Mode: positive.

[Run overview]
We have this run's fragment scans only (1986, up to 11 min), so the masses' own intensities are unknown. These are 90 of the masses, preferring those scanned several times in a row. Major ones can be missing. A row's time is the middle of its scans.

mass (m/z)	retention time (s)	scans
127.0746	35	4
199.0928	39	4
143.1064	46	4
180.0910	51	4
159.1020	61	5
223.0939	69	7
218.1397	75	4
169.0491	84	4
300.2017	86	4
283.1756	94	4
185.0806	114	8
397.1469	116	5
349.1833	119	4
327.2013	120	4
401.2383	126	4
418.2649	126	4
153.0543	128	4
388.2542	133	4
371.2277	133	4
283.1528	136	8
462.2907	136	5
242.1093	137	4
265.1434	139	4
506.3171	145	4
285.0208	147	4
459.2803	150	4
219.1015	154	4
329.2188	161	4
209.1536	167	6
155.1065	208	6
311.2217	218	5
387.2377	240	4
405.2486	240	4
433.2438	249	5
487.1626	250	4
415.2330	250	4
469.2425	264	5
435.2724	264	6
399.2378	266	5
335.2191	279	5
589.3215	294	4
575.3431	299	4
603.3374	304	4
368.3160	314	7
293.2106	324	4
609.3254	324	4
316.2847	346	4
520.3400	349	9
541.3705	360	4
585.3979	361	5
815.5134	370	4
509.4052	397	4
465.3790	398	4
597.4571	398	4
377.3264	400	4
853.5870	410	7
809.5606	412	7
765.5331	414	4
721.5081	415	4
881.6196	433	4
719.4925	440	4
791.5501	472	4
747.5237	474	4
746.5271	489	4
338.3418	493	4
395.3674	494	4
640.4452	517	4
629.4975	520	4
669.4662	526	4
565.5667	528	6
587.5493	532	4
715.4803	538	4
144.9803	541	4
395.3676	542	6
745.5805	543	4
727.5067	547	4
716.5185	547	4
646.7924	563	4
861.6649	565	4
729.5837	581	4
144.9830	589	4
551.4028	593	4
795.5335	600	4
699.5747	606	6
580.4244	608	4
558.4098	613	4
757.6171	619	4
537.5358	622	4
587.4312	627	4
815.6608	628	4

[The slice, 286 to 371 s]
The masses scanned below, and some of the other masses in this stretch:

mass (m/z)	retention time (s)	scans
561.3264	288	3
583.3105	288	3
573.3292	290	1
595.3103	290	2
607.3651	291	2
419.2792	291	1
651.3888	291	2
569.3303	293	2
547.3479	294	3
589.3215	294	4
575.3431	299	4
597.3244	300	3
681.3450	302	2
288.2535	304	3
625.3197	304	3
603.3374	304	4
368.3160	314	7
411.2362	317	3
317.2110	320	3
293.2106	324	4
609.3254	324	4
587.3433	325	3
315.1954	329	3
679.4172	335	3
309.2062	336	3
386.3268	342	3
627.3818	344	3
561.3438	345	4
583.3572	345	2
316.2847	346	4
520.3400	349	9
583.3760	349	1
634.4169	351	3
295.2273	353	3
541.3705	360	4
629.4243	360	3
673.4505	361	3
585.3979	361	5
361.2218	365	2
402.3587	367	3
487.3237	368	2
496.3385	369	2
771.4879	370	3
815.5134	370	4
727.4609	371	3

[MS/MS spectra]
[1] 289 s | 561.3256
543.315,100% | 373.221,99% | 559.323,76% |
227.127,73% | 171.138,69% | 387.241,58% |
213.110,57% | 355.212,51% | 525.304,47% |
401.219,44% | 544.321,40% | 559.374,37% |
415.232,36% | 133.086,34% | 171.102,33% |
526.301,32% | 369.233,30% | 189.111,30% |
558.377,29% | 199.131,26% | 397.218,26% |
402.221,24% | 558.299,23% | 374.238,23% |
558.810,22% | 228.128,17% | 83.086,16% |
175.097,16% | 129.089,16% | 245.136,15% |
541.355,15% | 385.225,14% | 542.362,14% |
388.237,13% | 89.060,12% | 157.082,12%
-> Likely formula C28H48O11 ([M+H]+, ion C28H49O11+).

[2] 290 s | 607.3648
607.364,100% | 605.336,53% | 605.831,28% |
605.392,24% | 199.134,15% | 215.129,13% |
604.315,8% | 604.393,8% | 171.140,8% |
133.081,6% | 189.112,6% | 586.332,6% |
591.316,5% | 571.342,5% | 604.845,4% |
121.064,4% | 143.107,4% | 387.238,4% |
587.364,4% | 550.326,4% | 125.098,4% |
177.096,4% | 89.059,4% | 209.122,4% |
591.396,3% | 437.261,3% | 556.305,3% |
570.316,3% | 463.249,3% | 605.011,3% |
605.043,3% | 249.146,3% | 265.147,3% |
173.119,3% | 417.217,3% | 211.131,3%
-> Tentative composition C28H56NaO12+. This ion alone may not settle the call.

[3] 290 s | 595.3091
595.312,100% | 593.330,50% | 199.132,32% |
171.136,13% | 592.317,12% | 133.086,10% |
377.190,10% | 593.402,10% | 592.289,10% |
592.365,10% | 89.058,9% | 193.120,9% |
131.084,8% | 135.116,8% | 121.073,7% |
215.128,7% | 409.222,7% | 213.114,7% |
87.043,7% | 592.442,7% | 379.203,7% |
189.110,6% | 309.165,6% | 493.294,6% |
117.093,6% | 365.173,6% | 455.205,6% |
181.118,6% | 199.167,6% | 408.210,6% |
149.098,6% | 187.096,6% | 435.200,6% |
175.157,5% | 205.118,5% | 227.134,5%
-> Fragments with one fitting formula: 135.116 C10H15+, 87.043 C4H7O2+.

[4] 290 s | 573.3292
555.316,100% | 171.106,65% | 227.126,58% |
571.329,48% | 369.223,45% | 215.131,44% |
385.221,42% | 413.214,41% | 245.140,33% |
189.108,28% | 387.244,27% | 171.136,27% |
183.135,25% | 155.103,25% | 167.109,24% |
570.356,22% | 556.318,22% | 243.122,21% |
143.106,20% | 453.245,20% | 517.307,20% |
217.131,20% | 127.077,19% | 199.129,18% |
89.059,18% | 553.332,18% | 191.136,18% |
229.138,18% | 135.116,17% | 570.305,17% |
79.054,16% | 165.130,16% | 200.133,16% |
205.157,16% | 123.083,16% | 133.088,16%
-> Losses from the precursor: H2O to 555.316. Fragments with one fitting formula: 143.106 C8H15O2+, 89.059 C4H9O2+, 79.054 C6H7+.

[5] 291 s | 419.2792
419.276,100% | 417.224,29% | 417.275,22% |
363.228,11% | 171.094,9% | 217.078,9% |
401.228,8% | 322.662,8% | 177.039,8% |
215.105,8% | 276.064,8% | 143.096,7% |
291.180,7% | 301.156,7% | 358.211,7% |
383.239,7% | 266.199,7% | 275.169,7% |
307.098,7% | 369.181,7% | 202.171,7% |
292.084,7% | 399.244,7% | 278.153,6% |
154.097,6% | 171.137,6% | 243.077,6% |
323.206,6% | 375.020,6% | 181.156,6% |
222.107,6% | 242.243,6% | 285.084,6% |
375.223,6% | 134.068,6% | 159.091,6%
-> Fragments with one fitting formula: 171.137 C10H19O2+, 159.091 C10H11N2+, 154.097 C7H12N3O+.

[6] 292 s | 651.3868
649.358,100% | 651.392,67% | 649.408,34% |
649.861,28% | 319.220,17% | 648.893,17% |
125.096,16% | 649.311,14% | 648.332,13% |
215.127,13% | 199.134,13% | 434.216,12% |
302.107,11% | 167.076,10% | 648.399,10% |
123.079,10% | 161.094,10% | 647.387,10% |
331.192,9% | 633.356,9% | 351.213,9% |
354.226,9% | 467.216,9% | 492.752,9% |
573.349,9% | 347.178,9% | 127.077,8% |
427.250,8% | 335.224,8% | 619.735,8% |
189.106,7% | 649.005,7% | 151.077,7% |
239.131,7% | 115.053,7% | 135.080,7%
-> Fragments with one fitting formula: 135.080 C9H11O+, 125.096 C8H13O+.

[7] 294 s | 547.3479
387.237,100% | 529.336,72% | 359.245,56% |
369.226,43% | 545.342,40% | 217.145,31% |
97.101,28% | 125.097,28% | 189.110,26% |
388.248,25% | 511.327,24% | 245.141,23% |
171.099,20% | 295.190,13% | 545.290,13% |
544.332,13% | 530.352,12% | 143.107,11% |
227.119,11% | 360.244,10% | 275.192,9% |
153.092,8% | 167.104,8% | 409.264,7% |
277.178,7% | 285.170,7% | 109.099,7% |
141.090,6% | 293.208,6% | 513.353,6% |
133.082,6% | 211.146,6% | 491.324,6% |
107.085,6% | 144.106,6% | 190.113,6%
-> The ion is C28H51O10+. A better scan would help confirm this.

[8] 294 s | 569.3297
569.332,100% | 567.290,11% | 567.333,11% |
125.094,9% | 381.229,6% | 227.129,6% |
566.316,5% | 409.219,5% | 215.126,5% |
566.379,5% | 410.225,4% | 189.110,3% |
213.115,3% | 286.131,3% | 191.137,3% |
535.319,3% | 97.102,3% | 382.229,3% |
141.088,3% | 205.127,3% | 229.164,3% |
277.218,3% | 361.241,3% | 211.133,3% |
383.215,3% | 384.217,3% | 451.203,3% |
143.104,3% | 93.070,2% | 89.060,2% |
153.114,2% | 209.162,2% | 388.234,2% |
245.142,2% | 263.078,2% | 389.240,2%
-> Tentative composition C30H49O10+. A better scan would help confirm this.

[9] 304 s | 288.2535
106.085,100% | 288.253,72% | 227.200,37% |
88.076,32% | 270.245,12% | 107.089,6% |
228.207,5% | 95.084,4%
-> [M+H]+ of C16H33NO3: Lauryl diethanolamide, CCCCCCCCCCCC(=O)N(CCO)CCO, or an isomer much like it. Estimated probability 0.97. Likely class: Fatty Acyls.
Possible structures for C16H33NO3 [M+H]+ (probability):
- Lauryl diethanolamide, CCCCCCCCCCCC(=O)N(CCO)CCO (16%)
- something else (84%)
Peak formulas, by exact mass:
- 288.253 = C16H34NO3+ precursor
- 227.200 = C14H27O2+ (C2H7NO lost)
- 106.085 = C4H12NO2+ (C12H22O lost)
- 88.076 = C4H10NO+

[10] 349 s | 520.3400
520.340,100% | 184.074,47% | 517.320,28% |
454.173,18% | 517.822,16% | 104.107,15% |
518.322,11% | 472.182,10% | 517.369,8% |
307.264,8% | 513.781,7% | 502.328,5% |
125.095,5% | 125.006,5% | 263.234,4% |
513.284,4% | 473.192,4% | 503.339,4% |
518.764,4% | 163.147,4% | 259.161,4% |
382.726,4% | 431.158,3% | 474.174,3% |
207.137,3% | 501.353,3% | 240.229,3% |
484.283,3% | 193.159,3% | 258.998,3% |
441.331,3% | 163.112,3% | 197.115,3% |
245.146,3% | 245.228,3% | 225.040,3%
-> LPC 18:2, C26H50NO7P, [M+H]+; lysophosphatidylcholine by its class-specific fragments.
Peak formulas, by exact mass:
- 520.340 = C26H51NO7P+ precursor
- 502.328 = C26H49NO6P+ (H2O lost)
- 207.137 = C13H19O2+
- 163.147 = C12H19+
- 125.095 = C8H13O+
- 104.107 = C5H14NO+

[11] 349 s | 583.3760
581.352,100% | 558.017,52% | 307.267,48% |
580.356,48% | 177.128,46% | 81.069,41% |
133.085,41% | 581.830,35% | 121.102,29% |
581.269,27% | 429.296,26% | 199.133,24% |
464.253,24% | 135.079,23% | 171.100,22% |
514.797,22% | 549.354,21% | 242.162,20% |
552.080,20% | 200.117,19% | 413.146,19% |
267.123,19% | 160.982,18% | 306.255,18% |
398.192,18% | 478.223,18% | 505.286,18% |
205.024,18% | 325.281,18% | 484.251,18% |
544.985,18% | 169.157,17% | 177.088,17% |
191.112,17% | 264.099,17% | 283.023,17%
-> Fragments with one fitting formula: 135.079 C9H11O+, 133.085 C6H13O3+, 81.069 C6H9+.

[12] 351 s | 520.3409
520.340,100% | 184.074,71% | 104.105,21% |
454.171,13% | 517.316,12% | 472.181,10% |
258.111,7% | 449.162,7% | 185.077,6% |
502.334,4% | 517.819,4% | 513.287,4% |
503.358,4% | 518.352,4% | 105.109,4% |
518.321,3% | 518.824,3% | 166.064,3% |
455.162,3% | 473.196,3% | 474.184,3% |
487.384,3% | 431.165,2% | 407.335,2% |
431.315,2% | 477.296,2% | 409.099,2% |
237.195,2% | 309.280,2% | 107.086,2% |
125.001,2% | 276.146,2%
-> LPC 18:2, C26H50NO7P, [M+H]+; lysophosphatidylcholine by its class-specific fragments. Double-bond position and branching are not determined.
Peak formulas, by exact mass:
- 520.340 = C26H51NO7P+ precursor
- 258.111 = C15H16NO3+
- 166.064 = C12H8N+

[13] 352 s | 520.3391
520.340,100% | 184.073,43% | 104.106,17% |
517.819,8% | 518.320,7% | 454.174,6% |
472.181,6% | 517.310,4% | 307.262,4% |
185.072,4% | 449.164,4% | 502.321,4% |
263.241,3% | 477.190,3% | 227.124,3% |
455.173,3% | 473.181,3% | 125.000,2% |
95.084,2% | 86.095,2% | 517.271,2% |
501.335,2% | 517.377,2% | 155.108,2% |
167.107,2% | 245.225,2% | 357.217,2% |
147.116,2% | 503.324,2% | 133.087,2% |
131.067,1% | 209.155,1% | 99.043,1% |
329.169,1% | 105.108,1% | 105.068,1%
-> LPC 18:2, C26H50NO7P, [M+H]+; lysophosphatidylcholine by its class-specific fragments.
Peak formulas, by exact mass:
- 520.340 = C26H51NO7P+ precursor
- 307.262 = C20H35O2+
- 184.073 = C5H15NO4P+
- 125.000 = C2H6O4P+
- 104.106 = C5H14NO+
- 95.084 = C7H11+
- 86.095 = C5H12N+

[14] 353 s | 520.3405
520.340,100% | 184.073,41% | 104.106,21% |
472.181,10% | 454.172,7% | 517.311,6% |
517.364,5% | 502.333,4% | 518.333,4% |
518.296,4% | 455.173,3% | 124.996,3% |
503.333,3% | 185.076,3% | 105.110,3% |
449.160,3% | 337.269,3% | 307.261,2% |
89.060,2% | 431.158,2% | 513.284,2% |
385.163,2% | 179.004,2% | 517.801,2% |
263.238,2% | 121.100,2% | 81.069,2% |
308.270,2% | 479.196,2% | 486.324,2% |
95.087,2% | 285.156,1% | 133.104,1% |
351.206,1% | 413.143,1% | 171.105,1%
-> [M+H]+ of LPC 18:2, C26H50NO7P (rule-based lipid annotation). Double-bond position and branching are not determined.
Peak formulas, by exact mass:
- 520.340 = C26H51NO7P+ precursor
- 307.261 = C20H35O2+
- 184.073 = C5H15NO4P+
- 121.100 = C9H13+
- 104.106 = C5H14NO+

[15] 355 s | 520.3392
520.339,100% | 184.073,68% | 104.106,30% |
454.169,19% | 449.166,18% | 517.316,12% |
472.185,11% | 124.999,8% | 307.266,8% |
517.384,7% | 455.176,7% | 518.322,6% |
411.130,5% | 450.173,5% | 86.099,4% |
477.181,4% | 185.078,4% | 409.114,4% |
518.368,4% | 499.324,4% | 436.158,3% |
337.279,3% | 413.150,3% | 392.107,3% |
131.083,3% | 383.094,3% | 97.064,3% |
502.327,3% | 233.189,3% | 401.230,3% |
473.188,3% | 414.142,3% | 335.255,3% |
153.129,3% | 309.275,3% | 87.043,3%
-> Level 3: LPC 18:2 | C26H50NO7P | [M+H]+. The chain is known only by its carbons and double bonds.
Peak formulas, by exact mass:
- 520.339 = C26H51NO7P+ precursor
- 502.327 = C26H49NO6P+ (H2O lost)
- 233.189 = C16H25O+
- 184.073 = C5H15NO4P+
- 124.999 = C2H6O4P+
- 104.106 = C5H14NO+
- 97.064 = C6H9O+

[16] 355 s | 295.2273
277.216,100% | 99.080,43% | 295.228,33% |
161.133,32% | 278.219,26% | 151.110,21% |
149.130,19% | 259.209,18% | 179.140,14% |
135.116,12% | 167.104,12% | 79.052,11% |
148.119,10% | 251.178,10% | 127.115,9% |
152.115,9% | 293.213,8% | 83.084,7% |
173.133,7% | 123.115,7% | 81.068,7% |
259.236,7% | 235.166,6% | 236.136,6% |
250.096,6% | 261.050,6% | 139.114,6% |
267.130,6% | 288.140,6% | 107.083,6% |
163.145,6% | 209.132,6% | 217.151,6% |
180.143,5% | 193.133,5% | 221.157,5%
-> The ion is C18H31O3+. Estimated probability 0.99.
Peak formulas, by exact mass:
- 295.228 = C18H31O3+ precursor
- 277.216 = C18H29O2+ (H2O lost)
- 161.133 = C12H17+ (C6H14O3 lost)
- 135.116 = C10H15+ (C8H16O3 lost)
- 123.115 = C9H15+ (C9H16O3 lost)
- 99.080 = C6H11O+ (C12H20O2 lost)
- 83.084 = C6H11+

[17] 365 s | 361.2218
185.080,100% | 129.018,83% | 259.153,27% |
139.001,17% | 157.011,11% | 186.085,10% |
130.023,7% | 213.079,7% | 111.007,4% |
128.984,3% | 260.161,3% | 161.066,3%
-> Tentatively Tributyl citrate, CCCCOC(=O)CC(O)(CC(=O)OCCCC)C(=O)OCCCC (C18H32O7, [M+H]+). Estimated probability 0.53. Likely class: Carboxylic acids and derivatives. A better scan would help confirm this.
Possible structures for C18H32O7 [M+H]+ (probability):
- Tributyl citrate, CCCCOC(=O)CC(O)(CC(=O)OCCCC)C(=O)OCCCC (53%)
- tris(2-methylpropyl) 2-hydroxypropane-1,2,3-tricarboxylate, CC(C)COC(=O)CC(O)(CC(=O)OCC(C)C)C(=O)OCC(C)C (11%)
- CCCCOC(=O)CC(O)(CC(=O)OCC(C)C)C(=O)OCCCC (7%)
- something else (29%)
Peak formulas, by exact mass:
- 259.153 = C13H23O5+ (C5H10O2 lost)
- 185.080 = C9H13O4+ (C9H20O3 lost)
- 129.018 = C5H5O4+
- 111.007 = C5H3O3+

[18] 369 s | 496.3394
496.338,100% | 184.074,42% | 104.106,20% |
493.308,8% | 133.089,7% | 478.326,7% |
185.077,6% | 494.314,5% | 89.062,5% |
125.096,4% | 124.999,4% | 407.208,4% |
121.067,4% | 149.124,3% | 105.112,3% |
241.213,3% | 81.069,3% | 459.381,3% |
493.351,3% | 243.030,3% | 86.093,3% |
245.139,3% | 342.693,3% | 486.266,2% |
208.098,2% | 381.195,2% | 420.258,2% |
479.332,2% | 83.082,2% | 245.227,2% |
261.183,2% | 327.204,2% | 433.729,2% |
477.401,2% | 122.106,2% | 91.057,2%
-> [M+H]+ of LPC 16:0, C24H50NO7P (rule-based lipid annotation). The spectrum gives chain length, not branching or attachment site.
Peak formulas, by exact mass:
- 496.338 = C24H51NO7P+ precursor
- 478.326 = C24H49NO6P+ (H2O lost)
- 125.096 = C8H13O+
- 124.999 = C2H6O4P+
- 104.106 = C5H14NO+
- 81.069 = C6H9+

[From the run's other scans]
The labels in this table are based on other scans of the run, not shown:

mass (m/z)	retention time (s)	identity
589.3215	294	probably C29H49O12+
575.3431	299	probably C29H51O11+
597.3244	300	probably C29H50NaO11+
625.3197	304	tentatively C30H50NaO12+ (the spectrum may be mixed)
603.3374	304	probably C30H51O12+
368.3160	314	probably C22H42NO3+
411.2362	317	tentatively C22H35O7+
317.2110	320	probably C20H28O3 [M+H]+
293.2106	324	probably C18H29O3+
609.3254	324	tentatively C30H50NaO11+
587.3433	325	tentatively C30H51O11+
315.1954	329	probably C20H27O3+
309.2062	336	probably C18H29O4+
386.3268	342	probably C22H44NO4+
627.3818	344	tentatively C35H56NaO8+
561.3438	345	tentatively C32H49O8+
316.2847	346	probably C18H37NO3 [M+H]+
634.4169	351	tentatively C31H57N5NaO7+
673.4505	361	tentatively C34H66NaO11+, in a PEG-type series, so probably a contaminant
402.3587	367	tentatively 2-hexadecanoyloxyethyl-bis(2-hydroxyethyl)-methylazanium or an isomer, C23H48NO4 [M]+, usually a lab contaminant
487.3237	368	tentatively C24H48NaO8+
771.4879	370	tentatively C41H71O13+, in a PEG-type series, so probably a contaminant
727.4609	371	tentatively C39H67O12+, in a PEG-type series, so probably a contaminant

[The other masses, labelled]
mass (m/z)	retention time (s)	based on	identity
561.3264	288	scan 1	probably C28H48O11 [M+H]+
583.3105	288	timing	probably [M+Na]+ of the molecule that gives 561.3264 (C28H48O11)
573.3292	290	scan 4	no label
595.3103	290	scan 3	no label
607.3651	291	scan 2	tentatively C28H56NaO12+
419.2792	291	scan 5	no label
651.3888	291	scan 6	no label
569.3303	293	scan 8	tentatively C30H49O10+
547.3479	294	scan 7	probably C28H51O10+
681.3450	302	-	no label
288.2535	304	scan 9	Lauryl diethanolamide or an isomer, C16H33NO3 [M+H]+, usually a lab contaminant
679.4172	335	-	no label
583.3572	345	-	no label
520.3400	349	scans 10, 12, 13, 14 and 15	LPC 18:2, C26H50NO7P [M+H]+
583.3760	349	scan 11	no label
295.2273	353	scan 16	C18H31O3+
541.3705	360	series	probably an ethoxylated polymer, one of a series 44.026 Da apart in neutral mass
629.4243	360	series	probably an ethoxylated polymer, one of a series 44.026 Da apart in neutral mass
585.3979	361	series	probably an ethoxylated polymer, one of a series 44.026 Da apart in neutral mass
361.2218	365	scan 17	tentatively Tributyl citrate, C18H32O7 [M+H]+, usually a lab contaminant
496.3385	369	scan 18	LPC 16:0, C24H50NO7P [M+H]+
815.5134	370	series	probably an ethoxylated polymer, one of a series 44.026 Da apart in neutral mass

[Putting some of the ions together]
- At 288 s, 2 masses probably come from one molecule, C28H48O11: 561.3264 [M+H]+ and 583.3105 [M+Na]+.